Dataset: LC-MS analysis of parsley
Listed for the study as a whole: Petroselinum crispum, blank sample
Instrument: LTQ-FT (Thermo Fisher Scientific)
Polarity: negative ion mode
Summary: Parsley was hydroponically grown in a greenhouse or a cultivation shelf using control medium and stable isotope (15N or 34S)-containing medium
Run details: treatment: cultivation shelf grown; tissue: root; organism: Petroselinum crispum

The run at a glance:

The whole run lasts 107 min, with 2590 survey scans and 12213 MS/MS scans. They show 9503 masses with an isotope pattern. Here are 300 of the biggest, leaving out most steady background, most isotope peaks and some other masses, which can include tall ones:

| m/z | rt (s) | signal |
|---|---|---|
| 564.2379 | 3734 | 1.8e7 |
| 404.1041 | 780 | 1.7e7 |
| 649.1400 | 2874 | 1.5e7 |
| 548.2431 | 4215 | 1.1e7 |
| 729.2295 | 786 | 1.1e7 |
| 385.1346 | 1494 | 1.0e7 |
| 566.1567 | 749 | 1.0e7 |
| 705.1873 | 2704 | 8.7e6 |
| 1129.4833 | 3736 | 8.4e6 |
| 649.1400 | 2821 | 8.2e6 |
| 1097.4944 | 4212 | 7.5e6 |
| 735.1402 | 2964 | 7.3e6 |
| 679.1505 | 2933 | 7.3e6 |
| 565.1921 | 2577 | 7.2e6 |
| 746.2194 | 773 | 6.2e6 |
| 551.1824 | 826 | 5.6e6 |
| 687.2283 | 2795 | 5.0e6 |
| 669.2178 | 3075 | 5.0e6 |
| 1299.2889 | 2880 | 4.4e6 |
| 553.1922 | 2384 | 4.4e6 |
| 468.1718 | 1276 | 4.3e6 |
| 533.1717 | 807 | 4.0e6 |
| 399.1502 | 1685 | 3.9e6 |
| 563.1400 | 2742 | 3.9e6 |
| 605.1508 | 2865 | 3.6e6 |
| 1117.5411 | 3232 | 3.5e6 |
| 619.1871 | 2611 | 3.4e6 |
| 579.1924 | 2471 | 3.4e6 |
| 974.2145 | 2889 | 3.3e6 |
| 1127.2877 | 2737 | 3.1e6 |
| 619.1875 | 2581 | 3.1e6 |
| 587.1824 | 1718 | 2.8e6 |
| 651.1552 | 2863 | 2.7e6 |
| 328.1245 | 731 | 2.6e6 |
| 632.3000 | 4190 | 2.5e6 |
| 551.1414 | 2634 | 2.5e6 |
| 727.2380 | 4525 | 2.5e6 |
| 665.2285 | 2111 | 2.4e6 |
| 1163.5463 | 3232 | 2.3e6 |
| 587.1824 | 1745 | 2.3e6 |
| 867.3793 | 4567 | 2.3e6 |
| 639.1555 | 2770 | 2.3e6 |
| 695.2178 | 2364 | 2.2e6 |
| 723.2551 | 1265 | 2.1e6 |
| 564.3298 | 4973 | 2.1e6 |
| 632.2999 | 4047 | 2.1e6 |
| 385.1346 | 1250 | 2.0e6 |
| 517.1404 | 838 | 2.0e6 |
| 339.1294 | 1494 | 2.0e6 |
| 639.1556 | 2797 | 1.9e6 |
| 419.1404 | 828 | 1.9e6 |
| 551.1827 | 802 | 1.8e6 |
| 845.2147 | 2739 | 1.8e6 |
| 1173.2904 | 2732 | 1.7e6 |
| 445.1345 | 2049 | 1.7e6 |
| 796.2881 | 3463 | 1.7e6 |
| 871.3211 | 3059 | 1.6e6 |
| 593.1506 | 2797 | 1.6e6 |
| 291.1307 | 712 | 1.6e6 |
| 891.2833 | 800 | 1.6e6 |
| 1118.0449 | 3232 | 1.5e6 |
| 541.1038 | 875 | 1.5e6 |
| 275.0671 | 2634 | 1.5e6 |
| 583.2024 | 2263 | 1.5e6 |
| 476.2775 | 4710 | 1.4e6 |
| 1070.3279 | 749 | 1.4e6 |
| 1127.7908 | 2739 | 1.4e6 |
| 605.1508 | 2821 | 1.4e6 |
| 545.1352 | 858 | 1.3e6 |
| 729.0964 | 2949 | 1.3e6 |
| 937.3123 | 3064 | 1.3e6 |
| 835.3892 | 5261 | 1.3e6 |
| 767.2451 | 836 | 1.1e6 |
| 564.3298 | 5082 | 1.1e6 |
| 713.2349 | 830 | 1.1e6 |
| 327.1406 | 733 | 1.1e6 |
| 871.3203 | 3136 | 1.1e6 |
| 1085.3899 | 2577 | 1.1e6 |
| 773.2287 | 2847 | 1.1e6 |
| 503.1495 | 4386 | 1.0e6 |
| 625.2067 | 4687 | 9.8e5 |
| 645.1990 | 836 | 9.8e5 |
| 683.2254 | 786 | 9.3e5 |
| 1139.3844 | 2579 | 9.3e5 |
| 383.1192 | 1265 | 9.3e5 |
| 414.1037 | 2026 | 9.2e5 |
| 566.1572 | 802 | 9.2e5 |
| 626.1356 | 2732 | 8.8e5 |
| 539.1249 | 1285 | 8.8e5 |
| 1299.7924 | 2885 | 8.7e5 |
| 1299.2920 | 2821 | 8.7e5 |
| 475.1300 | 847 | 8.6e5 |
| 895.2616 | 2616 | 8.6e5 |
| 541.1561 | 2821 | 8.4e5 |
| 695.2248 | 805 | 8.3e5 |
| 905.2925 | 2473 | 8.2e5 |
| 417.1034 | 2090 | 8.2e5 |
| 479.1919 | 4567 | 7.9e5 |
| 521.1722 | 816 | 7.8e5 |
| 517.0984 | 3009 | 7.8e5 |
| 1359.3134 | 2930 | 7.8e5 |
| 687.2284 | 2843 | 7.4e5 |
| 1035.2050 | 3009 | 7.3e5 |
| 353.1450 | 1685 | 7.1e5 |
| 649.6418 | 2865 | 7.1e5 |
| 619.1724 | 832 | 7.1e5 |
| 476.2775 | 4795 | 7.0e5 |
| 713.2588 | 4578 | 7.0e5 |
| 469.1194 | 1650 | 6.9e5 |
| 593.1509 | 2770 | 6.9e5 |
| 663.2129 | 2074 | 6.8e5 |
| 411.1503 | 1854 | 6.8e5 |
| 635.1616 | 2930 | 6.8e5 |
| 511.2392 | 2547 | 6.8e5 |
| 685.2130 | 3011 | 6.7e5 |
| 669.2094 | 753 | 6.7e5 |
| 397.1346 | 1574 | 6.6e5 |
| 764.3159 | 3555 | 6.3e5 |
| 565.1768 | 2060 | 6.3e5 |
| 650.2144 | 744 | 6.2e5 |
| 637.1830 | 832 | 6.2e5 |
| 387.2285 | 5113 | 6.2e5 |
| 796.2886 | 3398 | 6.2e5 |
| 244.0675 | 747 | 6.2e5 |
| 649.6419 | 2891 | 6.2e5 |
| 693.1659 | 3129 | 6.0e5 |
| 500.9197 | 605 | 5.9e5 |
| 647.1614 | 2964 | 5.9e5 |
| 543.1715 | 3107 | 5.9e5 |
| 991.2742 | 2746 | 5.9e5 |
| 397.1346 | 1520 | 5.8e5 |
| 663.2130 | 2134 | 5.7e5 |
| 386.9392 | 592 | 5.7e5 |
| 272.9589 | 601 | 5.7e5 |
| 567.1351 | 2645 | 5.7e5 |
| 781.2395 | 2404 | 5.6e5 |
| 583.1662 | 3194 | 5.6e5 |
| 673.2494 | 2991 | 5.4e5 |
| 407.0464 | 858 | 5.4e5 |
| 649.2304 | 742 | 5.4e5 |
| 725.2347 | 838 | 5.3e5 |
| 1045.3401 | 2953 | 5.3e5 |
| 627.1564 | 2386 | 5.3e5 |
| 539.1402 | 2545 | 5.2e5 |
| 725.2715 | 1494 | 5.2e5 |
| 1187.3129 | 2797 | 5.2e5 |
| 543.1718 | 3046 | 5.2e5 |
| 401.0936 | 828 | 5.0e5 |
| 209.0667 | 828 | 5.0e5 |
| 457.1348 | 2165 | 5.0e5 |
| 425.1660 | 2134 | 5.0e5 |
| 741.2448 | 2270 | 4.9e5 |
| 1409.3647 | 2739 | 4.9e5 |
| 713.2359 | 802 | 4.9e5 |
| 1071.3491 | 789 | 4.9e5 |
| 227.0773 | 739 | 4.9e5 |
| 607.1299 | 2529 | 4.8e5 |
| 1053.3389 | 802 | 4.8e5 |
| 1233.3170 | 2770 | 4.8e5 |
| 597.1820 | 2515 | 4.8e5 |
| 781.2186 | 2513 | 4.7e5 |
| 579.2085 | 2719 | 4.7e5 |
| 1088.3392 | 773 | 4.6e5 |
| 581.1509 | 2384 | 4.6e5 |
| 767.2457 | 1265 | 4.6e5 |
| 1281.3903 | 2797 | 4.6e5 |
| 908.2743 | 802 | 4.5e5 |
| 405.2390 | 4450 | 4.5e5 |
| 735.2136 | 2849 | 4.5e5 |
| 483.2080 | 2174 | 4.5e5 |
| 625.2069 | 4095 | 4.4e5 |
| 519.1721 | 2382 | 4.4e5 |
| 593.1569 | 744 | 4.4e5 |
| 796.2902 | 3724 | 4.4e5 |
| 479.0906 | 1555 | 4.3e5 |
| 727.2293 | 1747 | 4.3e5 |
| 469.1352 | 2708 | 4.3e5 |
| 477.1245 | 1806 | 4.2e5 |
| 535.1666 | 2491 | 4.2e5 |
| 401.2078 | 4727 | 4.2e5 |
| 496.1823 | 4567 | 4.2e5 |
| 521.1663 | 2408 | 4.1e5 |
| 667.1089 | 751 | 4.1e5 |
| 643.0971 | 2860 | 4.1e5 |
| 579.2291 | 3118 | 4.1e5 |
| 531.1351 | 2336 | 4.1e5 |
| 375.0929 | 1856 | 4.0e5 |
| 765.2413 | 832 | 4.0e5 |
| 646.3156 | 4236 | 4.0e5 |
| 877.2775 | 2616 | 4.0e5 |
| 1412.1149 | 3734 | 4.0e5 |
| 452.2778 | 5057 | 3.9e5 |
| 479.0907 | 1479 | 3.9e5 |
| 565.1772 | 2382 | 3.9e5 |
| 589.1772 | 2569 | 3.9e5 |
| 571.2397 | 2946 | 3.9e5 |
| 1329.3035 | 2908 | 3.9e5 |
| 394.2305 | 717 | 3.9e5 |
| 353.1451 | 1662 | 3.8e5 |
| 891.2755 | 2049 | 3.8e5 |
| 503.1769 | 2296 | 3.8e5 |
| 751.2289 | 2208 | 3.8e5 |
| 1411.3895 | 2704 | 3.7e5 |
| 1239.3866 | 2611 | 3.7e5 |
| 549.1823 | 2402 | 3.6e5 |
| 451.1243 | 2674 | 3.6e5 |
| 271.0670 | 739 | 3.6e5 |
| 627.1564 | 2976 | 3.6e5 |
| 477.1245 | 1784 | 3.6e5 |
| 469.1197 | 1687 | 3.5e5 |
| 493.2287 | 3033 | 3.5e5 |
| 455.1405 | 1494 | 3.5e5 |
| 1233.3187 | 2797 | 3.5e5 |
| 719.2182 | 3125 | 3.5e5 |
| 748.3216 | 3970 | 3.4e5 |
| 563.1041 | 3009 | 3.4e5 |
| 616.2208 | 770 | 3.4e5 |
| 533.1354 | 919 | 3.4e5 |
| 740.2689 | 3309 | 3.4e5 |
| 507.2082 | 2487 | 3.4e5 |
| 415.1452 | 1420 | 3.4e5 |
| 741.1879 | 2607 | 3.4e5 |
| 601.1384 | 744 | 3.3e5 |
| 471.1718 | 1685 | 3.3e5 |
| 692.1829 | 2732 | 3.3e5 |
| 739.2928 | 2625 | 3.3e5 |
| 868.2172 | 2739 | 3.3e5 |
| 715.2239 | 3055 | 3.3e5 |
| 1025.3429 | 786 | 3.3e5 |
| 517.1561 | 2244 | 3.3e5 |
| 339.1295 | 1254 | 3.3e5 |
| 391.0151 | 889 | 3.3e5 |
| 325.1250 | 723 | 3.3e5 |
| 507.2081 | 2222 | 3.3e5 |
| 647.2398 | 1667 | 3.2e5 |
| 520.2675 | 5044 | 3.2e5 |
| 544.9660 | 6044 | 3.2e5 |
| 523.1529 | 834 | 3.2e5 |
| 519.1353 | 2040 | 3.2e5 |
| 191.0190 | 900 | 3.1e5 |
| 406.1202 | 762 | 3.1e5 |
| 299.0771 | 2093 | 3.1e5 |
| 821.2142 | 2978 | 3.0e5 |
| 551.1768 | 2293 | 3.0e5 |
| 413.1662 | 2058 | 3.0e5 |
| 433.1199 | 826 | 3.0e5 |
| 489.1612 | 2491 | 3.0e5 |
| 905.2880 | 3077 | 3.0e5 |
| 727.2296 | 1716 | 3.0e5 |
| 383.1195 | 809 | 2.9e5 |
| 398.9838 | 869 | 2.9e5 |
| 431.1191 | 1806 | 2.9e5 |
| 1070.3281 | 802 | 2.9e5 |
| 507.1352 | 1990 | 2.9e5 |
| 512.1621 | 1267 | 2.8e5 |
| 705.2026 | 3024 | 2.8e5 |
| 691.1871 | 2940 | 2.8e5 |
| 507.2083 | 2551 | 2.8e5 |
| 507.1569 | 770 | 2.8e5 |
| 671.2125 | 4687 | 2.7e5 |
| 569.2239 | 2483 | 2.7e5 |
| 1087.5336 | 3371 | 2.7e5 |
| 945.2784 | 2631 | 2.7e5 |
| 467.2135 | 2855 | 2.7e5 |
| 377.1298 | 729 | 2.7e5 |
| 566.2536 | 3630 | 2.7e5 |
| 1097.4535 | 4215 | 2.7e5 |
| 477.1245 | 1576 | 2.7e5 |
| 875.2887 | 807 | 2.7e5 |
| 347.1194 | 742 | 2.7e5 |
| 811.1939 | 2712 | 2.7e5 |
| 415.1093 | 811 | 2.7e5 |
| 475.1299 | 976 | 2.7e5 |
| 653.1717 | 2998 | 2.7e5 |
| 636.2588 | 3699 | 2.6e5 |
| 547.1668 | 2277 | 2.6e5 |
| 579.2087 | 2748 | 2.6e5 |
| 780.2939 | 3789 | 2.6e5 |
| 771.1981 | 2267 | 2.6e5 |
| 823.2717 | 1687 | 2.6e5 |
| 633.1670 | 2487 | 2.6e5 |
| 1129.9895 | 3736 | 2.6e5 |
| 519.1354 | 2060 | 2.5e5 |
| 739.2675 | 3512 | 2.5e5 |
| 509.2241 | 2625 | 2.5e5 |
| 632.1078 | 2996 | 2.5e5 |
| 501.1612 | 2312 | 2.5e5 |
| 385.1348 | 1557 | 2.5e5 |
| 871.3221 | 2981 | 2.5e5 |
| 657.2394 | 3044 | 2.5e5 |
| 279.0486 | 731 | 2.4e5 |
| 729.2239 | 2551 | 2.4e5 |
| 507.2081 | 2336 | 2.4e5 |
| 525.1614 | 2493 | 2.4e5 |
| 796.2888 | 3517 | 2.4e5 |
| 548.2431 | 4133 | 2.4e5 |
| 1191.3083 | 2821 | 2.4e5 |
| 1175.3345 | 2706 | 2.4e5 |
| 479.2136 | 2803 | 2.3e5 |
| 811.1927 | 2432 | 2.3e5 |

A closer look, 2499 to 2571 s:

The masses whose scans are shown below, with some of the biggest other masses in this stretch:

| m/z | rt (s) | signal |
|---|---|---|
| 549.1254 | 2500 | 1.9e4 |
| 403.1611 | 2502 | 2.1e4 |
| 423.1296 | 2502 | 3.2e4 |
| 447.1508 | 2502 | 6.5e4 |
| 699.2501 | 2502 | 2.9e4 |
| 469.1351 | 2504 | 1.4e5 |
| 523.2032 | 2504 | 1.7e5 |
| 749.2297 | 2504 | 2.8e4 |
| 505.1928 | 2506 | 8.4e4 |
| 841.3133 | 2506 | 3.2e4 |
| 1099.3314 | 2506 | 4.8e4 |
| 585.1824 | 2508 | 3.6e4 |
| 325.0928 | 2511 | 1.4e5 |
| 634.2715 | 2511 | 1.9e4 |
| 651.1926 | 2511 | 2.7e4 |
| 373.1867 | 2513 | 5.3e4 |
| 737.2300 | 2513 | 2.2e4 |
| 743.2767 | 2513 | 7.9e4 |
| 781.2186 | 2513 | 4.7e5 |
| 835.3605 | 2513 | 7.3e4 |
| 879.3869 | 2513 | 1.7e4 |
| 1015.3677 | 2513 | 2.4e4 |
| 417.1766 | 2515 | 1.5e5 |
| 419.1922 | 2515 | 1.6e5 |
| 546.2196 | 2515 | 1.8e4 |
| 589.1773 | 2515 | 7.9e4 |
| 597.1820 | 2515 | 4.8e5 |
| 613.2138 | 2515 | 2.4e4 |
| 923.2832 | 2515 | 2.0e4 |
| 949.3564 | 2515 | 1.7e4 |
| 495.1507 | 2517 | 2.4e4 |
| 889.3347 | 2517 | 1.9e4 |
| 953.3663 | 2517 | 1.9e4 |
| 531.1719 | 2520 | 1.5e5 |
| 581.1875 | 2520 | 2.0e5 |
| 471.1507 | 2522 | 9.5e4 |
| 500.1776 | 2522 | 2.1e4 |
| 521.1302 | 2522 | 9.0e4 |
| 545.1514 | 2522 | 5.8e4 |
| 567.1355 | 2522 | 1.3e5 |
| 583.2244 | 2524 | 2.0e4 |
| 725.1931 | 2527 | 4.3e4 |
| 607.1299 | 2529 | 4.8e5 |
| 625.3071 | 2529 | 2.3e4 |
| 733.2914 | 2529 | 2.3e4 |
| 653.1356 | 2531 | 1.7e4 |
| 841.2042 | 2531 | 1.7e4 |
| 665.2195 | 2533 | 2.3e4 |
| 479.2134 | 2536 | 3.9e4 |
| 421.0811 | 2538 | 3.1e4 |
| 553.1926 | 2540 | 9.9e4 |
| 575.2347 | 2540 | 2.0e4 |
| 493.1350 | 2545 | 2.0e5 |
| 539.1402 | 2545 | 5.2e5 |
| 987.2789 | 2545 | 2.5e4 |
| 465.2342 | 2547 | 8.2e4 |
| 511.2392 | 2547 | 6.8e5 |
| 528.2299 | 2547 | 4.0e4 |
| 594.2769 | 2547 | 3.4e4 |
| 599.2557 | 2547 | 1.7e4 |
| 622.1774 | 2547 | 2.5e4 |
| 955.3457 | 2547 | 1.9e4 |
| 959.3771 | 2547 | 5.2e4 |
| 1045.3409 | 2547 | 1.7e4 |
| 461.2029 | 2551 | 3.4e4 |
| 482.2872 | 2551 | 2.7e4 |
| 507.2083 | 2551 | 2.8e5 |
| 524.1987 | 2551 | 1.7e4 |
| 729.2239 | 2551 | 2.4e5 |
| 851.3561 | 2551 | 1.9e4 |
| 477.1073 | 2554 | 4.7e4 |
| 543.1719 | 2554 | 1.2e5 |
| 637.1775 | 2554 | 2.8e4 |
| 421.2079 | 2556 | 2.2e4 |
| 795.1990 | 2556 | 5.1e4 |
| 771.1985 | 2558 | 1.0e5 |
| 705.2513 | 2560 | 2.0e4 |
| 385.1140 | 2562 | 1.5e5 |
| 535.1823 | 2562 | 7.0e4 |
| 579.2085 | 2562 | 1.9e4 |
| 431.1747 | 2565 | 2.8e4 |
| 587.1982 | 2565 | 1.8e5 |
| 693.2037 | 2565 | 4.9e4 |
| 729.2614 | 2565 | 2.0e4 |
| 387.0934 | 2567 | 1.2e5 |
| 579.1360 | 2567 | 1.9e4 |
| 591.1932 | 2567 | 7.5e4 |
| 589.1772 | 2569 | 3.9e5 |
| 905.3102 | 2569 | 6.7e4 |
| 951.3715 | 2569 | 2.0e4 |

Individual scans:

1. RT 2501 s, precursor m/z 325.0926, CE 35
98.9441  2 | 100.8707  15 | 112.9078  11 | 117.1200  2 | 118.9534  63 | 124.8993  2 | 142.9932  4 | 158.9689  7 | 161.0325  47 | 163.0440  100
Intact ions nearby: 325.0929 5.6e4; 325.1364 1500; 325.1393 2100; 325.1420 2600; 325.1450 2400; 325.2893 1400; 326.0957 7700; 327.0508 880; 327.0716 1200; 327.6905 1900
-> Ion formula probably C15H17O8-. Some main peaks are unassigned, so the spectrum may be mixed.

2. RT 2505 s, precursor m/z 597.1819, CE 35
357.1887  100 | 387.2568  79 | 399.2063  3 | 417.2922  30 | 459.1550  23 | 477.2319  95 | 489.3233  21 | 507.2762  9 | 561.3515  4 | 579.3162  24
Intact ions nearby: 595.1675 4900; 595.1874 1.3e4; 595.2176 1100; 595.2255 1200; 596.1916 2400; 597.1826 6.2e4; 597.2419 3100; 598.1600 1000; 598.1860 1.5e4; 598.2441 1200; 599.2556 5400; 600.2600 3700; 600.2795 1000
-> The ion is C27H33O15-. A better scan would help confirm this. Some main peaks are unassigned, so the spectrum may be mixed.

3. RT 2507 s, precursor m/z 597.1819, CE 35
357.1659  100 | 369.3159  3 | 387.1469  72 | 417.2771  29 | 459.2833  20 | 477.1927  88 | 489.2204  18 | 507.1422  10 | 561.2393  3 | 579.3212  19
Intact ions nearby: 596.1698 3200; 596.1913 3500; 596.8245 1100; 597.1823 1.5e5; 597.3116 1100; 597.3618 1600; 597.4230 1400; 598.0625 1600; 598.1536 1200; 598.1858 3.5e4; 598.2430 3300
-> The ion is C27H33O15-. A better scan would help confirm this. Some main peaks are unassigned, so the spectrum may be mixed.

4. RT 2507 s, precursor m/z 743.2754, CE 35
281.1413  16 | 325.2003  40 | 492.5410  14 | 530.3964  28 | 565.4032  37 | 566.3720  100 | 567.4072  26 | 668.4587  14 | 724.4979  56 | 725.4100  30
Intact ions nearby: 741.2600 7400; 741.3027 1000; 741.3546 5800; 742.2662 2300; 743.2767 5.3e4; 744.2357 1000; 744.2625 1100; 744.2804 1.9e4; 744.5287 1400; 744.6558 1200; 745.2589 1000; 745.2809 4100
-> Ion formula probably C34H47O18-. A better scan would help confirm this. Some main peaks are unassigned, so the spectrum may be mixed.

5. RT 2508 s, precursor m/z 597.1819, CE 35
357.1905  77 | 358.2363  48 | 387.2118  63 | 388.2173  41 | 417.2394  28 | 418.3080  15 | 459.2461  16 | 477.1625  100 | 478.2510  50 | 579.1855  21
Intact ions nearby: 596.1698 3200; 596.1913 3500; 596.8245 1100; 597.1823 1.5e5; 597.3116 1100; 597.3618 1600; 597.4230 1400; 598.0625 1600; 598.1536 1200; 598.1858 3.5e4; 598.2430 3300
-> The ion is C27H33O15-. A better scan would help confirm this. Some main peaks are unassigned, so the spectrum may be mixed.

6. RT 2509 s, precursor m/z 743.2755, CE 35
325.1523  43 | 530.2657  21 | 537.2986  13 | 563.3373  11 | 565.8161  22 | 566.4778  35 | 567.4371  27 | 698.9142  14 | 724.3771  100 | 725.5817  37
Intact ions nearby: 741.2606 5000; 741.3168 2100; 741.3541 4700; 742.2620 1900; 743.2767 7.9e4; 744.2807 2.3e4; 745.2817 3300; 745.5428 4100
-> Ion formula probably C34H47O18-. A better scan would help confirm this. Some main peaks are unassigned, so the spectrum may be mixed.

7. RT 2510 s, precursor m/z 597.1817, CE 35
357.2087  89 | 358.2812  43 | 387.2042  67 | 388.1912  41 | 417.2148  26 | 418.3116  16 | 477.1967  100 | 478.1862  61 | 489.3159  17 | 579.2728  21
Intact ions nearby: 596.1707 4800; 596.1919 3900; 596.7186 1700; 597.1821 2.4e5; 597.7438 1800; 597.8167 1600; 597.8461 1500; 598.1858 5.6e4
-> The ion is C27H33O15-. A better scan would help confirm this.

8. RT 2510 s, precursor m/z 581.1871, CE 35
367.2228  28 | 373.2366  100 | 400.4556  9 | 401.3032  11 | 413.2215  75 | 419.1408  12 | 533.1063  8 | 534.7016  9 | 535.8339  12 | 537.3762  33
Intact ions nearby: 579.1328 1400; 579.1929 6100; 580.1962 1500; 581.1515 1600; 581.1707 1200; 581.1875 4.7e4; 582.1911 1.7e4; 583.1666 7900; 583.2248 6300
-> Ion formula probably C27H33O14-.

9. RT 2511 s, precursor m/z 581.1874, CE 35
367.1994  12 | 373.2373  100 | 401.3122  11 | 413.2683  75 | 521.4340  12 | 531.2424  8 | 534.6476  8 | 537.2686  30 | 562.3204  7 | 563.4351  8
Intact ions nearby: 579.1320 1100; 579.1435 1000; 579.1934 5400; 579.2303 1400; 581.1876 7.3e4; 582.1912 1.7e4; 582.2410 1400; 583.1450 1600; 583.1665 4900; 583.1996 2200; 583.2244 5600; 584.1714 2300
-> Ion formula probably C27H33O14-. Some main peaks are unassigned, so the spectrum may be mixed.

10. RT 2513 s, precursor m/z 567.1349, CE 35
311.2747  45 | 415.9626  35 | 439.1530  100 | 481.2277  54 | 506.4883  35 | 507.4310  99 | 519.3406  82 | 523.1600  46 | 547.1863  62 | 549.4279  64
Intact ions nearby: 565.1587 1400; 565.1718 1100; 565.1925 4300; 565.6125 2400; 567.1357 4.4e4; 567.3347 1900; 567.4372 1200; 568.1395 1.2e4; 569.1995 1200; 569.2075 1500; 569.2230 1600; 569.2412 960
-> Ion formula probably C25H27O15-. Some main peaks are unassigned, so the spectrum may be mixed.

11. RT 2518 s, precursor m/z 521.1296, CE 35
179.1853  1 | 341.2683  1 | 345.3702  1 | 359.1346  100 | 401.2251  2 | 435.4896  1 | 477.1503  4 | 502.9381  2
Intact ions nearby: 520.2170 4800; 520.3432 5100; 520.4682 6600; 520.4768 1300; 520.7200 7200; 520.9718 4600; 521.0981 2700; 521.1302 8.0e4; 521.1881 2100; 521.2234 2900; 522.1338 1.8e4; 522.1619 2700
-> Ion formula probably C24H25O13-.

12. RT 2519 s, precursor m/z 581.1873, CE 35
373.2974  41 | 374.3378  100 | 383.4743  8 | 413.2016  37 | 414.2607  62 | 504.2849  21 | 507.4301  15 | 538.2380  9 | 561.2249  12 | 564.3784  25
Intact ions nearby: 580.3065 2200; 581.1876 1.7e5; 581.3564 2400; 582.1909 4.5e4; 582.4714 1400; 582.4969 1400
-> Ion formula probably C27H33O14-. Some main peaks are unassigned, so the spectrum may be mixed.

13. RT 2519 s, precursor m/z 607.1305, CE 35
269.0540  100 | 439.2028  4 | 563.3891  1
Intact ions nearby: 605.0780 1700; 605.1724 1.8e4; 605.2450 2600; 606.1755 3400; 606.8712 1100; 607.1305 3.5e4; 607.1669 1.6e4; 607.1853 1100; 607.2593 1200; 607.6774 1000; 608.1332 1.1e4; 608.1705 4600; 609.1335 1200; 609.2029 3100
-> Ion formula probably C27H27O16-. A better scan would help confirm this.

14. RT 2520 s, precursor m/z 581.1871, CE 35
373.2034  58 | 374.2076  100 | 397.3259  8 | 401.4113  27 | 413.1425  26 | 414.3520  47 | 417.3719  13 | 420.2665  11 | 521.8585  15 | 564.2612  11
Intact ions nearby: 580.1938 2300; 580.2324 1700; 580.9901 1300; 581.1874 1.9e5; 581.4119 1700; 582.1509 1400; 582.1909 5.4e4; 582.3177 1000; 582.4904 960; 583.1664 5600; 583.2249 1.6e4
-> Ion formula probably C27H33O14-.

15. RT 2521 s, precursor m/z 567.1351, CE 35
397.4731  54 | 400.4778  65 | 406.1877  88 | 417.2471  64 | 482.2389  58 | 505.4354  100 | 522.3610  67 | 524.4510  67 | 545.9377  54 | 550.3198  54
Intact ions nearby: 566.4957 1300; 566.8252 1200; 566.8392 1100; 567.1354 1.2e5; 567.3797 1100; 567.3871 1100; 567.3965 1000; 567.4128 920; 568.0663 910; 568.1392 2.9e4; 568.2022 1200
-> Ion formula probably C25H27O15-. Some main peaks are unassigned, so the spectrum may be mixed.

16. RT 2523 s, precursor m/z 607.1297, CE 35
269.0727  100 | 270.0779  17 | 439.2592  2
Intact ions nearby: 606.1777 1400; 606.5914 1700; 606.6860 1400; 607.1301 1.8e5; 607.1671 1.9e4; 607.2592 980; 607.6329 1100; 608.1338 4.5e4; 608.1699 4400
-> Ion formula probably C27H27O16-. A better scan would help confirm this. Some main peaks are unassigned, so the spectrum may be mixed.

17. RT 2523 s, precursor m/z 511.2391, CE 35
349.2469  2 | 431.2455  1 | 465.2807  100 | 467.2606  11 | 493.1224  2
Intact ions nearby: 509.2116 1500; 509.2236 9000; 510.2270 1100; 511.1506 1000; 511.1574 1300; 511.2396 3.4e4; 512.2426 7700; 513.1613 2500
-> The ion is C22H39O13-. A better scan would help confirm this. Some main peaks are unassigned, so the spectrum may be mixed.

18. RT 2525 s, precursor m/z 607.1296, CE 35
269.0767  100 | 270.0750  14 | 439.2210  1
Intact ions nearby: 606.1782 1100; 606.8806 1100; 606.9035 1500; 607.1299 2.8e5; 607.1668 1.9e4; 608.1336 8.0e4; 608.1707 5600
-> Ion formula probably C27H27O16-. A better scan would help confirm this. Some main peaks are unassigned, so the spectrum may be mixed.

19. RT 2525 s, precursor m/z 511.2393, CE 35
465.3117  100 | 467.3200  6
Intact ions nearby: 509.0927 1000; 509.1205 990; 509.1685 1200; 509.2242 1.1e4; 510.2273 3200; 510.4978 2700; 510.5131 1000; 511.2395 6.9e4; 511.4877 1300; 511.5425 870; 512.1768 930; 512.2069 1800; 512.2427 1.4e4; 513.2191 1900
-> The ion is C22H39O13-. A better scan would help confirm this. Some main peaks are unassigned, so the spectrum may be mixed.

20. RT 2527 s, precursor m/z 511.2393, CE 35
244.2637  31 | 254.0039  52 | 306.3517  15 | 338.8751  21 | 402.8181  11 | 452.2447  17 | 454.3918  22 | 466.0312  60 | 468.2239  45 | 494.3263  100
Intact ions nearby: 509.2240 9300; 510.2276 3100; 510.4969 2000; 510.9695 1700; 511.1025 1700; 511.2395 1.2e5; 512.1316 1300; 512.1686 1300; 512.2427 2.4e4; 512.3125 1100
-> The ion is C22H39O13-. A better scan would help confirm this. Some main peaks are unassigned, so the spectrum may be mixed.

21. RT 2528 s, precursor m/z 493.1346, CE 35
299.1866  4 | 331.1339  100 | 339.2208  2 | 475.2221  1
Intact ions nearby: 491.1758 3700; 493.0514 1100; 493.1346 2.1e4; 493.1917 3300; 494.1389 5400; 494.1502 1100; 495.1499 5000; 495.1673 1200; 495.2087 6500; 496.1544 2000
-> Ion formula probably C23H25O12-. Another ion of the same compound would help confirm this. Estimated probability 0.80.

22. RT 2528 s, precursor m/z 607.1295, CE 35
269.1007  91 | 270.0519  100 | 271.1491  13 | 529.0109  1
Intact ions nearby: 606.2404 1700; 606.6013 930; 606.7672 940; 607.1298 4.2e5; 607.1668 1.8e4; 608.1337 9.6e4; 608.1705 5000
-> Ion formula probably C27H27O16-. A better scan would help confirm this.

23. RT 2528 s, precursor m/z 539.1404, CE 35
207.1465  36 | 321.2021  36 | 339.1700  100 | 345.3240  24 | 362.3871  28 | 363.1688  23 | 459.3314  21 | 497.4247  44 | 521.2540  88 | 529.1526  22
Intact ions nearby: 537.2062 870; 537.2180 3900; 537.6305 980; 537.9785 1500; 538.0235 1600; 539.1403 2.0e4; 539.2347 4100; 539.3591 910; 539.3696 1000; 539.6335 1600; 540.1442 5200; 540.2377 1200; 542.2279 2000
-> Comes out with scan 21, and the two masses fit one molecule, C23H26O12, as [M-H]- there and [M+HCOO]- here. That would make the ion C24H27O14-.

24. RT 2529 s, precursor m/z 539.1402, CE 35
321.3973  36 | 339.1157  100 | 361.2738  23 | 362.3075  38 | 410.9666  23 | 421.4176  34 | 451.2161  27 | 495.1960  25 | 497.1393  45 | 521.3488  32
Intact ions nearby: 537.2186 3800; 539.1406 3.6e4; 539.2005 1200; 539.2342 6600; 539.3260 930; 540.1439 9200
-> Elutes with scan 21, and the two masses fit one molecule, C23H26O12, as [M-H]- there and [M+HCOO]- here. So this ion is probably C24H27O14-.

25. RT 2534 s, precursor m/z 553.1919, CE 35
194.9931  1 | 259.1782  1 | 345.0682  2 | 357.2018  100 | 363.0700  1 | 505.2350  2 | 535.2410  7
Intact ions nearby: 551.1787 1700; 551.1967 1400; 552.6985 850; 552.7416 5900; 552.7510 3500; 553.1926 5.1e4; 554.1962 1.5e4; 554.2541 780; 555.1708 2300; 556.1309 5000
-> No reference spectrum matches. Candidate ion formulas, none certain: C20H34N4O12P-, score 0.10.

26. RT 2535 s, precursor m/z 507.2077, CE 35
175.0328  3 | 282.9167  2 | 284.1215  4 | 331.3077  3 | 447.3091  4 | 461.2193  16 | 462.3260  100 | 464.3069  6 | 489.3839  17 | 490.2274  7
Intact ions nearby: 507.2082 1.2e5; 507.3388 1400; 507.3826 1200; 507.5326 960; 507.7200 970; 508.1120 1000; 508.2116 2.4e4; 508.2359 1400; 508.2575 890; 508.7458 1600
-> The ion is C22H35O13-. A better scan would help confirm this. Some main peaks are unassigned, so the spectrum may be mixed.

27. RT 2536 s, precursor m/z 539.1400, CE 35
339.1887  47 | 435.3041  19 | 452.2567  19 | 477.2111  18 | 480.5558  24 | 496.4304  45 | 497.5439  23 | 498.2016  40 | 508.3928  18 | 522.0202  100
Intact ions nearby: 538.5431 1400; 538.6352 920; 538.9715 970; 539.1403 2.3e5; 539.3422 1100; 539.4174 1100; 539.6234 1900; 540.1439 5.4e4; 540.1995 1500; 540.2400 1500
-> Appears at about the same time as scan 21, and the two masses fit one molecule, C23H26O12, as [M-H]- there and [M+HCOO]- here. The ion is then C24H27O14-.

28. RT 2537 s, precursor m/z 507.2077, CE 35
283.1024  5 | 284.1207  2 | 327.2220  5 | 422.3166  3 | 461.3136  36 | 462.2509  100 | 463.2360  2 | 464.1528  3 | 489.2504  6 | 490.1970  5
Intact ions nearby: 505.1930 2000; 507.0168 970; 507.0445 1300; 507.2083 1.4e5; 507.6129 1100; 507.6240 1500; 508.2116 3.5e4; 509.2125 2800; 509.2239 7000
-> The ion is C22H35O13-. A better scan would help confirm this. Some main peaks are unassigned, so the spectrum may be mixed.

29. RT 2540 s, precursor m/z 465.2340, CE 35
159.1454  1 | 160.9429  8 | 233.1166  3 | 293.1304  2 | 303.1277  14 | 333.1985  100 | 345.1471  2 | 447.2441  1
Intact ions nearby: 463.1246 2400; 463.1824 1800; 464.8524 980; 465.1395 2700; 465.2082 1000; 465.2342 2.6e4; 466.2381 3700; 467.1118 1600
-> This mass peaks at the same time as that of scan 17, and the two masses fit one molecule, C21H38O11, as [M+HCOO]- there and [M-H]- here. So this ion is probably C21H37O11-.

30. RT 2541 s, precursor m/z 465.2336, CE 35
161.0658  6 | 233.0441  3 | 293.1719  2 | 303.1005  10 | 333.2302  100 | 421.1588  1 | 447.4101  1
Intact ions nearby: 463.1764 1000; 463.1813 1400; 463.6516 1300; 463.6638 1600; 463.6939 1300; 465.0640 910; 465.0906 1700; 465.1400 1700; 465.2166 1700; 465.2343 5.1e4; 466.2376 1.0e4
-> This mass peaks at the same time as that of scan 17, and the two masses fit one molecule, C21H38O11, as [M+HCOO]- there and [M-H]- here. So this ion is probably C21H37O11-.

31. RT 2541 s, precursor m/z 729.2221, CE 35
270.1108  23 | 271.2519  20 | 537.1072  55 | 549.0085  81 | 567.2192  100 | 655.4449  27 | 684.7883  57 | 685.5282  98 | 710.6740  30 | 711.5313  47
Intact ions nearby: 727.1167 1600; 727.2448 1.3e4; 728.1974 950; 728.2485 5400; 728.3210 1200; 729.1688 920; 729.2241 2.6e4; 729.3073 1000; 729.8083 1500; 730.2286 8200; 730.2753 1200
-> Ion formula probably C32H41O19-. A better scan would help confirm this. Some main peaks are unassigned, so the spectrum may be mixed.

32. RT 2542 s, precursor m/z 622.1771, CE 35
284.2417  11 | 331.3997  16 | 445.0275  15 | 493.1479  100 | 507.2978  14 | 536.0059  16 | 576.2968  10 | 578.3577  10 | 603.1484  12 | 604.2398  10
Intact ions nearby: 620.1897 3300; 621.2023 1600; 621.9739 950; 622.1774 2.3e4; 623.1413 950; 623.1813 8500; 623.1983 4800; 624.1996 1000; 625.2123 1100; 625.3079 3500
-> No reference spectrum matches. Candidate ion formulas, none certain: C21H37NO18P-, score 0.10.

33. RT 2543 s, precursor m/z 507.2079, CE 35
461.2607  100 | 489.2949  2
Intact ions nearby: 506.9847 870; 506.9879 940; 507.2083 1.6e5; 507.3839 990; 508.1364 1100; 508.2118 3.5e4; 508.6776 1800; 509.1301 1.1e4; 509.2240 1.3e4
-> Ion formula probably C22H35O13-. A better scan would help confirm this. Some main peaks are unassigned, so the spectrum may be mixed.

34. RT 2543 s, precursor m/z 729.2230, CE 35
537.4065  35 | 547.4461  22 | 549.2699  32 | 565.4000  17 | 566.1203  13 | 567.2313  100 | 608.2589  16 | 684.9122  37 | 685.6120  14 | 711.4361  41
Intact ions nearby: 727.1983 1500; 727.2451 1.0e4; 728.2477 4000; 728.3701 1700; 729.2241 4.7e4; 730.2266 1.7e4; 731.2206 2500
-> Ion formula probably C32H41O19-. A better scan would help confirm this. Some main peaks are unassigned, so the spectrum may be mixed.

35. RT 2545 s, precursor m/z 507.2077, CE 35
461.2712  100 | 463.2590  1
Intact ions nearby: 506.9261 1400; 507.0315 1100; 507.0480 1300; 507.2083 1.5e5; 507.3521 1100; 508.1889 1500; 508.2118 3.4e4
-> Ion formula probably C22H35O13-. A better scan would help confirm this. Some main peaks are unassigned, so the spectrum may be mixed.

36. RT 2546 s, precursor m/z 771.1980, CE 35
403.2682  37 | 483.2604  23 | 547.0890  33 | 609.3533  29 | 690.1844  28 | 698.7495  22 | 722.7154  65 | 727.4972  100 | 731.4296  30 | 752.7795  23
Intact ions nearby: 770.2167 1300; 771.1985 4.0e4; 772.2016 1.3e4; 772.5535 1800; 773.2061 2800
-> Ion formula probably C33H39O21-. Some main peaks are unassigned, so the spectrum may be mixed.

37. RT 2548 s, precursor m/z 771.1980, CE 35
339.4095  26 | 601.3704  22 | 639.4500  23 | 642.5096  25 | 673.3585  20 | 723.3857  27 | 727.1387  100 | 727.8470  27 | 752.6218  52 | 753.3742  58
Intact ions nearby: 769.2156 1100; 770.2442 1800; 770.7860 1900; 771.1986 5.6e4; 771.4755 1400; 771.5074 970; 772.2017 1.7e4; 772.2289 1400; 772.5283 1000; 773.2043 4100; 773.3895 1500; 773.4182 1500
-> Ion formula probably C33H39O21-. Some main peaks are unassigned, so the spectrum may be mixed.

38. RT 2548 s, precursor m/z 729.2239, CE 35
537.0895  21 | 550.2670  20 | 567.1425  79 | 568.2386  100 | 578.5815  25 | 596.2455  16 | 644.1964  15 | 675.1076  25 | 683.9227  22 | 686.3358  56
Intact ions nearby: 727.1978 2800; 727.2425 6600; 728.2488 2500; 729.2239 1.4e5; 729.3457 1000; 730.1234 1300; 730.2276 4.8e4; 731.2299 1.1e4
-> Ion formula probably C32H41O19-. A better scan would help confirm this. Some main peaks are unassigned, so the spectrum may be mixed.

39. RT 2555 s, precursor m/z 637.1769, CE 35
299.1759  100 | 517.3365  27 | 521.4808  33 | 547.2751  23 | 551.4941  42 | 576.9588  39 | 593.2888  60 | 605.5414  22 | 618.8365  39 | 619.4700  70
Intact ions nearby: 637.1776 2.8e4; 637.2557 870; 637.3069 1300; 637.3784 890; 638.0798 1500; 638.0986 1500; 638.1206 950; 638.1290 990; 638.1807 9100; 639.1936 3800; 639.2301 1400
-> Ion formula probably C29H33O16-. Some main peaks are unassigned, so the spectrum may be mixed.

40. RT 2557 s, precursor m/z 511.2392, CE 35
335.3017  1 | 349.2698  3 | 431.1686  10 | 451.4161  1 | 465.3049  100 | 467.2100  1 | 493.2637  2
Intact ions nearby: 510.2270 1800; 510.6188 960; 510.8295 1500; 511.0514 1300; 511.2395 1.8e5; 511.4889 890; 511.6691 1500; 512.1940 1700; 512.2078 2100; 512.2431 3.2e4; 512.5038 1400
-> Ion formula probably C22H39O13-. A better scan would help confirm this. Some main peaks are unassigned, so the spectrum may be mixed.

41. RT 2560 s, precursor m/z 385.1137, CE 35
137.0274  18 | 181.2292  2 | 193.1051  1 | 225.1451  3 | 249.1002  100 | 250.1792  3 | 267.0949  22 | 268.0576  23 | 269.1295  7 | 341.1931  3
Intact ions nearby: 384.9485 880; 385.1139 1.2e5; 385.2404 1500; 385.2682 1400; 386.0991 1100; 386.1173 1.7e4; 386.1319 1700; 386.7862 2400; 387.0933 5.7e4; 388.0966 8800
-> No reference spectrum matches. Candidate ion formulas, none certain: C13H27N2O5P2S-, score 0.22.

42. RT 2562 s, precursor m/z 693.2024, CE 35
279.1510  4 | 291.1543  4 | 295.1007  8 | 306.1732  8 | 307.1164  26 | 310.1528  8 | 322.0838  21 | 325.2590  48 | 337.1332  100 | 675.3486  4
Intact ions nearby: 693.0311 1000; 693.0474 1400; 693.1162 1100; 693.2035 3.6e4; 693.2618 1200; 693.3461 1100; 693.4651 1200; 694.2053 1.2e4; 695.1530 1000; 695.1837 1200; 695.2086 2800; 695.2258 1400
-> Ion formula probably C30H33N10O6S2-. Estimated probability 0.57.

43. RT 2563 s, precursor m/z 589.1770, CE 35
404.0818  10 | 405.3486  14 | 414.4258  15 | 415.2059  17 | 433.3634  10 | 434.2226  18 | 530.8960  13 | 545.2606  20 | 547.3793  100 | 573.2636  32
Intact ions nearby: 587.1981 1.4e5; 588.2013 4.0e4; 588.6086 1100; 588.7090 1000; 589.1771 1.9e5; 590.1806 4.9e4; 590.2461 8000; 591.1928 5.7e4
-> Ion formula probably C25H33O16-. Some main peaks are unassigned, so the spectrum may be mixed.

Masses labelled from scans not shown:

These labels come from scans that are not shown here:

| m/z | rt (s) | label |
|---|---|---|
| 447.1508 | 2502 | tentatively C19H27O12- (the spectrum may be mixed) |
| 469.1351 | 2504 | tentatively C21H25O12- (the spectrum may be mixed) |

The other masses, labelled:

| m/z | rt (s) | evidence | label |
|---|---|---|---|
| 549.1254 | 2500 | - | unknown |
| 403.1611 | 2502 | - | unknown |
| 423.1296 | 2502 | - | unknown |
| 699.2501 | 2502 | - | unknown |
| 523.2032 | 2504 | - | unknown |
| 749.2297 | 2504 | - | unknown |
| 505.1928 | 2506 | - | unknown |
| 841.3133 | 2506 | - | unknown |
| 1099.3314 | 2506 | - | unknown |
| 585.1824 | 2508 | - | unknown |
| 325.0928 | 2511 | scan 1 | tentatively C15H17O8- (the spectrum may be mixed) |
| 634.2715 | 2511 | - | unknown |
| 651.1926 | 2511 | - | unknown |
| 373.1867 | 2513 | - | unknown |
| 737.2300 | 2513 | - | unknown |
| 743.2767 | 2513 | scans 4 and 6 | tentatively C34H47O18- (the spectrum may be mixed) |
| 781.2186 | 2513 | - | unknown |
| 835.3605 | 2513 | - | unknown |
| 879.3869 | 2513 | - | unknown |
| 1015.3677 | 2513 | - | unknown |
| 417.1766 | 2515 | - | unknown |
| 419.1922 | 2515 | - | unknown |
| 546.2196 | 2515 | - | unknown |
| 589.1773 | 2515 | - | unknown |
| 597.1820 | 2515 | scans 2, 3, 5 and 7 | probably C27H33O15- (the spectrum may be mixed) |
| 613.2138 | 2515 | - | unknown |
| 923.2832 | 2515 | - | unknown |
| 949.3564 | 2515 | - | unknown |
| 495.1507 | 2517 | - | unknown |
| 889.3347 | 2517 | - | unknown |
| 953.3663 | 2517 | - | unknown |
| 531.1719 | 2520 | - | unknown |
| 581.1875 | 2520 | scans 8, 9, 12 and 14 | tentatively C27H33O14- |
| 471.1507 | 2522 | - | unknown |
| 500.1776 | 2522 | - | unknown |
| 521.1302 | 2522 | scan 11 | tentatively C24H25O13- |
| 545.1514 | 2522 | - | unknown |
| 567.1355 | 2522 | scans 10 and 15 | tentatively C25H27O15- (the spectrum may be mixed) |
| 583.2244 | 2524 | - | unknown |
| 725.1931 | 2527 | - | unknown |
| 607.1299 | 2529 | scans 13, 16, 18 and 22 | tentatively C27H27O16- |
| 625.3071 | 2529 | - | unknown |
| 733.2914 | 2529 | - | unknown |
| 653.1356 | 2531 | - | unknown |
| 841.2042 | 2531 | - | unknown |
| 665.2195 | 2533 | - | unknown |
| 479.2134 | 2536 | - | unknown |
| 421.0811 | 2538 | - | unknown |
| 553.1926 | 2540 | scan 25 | unknown |
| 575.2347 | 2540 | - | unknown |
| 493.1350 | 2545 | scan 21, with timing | probably [M-H]- of the molecule that gives 539.1402 (tentatively C23H26O12) |
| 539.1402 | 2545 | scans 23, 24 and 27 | tentatively C24H27O14- (the spectrum may be mixed), which with 493.1350 and 987.2789 fits [M+HCOO]- of C23H26O12 |
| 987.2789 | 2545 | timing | probably [2M-H]- of the molecule that gives 539.1402 (tentatively C23H26O12) |
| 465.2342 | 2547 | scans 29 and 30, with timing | probably [M-H]- of the molecule that gives 511.2392 (C21H38O11) |
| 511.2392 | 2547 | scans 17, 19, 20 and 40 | probably C22H39O13- (the spectrum may be mixed), which with 465.2342 and 528.2299 fits [M+HCOO]- of C21H38O11 |
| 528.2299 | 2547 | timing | probably [M+NO3]- of the molecule that gives 511.2392 (C21H38O11) |
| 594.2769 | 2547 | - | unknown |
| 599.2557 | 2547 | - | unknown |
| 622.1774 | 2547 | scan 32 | unknown |
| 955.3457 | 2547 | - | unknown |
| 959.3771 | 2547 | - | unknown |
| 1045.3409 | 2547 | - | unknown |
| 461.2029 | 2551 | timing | probably [M-H]- of the molecule that gives 507.2083 (C21H34O11) |
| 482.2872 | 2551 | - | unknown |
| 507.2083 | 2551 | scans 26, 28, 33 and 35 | probably C22H35O13- (the spectrum may be mixed), which with 461.2029 and 524.1987 fits [M+HCOO]- of C21H34O11 |
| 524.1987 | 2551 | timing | probably [M+NO3]- of the molecule that gives 507.2083 (C21H34O11) |
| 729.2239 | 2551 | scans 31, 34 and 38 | tentatively C32H41O19- (the spectrum may be mixed) |
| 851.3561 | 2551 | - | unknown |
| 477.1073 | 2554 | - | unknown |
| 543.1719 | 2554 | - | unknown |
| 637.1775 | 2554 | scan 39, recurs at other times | tentatively C29H33O16- (the spectrum may be mixed) (perhaps background, or a peak's tail) |
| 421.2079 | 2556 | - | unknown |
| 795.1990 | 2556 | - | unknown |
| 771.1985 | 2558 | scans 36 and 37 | tentatively C33H39O21- (the spectrum may be mixed) |
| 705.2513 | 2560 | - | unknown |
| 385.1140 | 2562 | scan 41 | unknown |
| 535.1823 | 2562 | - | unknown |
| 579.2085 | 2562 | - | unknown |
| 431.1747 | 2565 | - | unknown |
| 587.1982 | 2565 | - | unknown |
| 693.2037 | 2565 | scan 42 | tentatively C30H33N10O6S2- |
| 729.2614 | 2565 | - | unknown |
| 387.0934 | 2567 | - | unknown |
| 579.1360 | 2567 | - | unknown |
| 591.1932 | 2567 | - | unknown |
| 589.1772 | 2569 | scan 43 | tentatively C25H33O16- (the spectrum may be mixed) |
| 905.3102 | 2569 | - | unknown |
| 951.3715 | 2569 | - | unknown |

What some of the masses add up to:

- At 2545 s, 3 masses probably come from one molecule, C23H26O12: 539.1402 [M+HCOO]-, 493.1350 [M-H]- and 987.2789 [2M-H]-.
- At 2547 s, 3 masses probably come from one molecule, C21H38O11: 511.2392 [M+HCOO]-, 465.2342 [M-H]- and 528.2299 [M+NO3]-.
- At 2551 s, 3 masses probably come from one molecule, C21H34O11: 507.2083 [M+HCOO]-, 461.2029 [M-H]- and 524.1987 [M+NO3]-.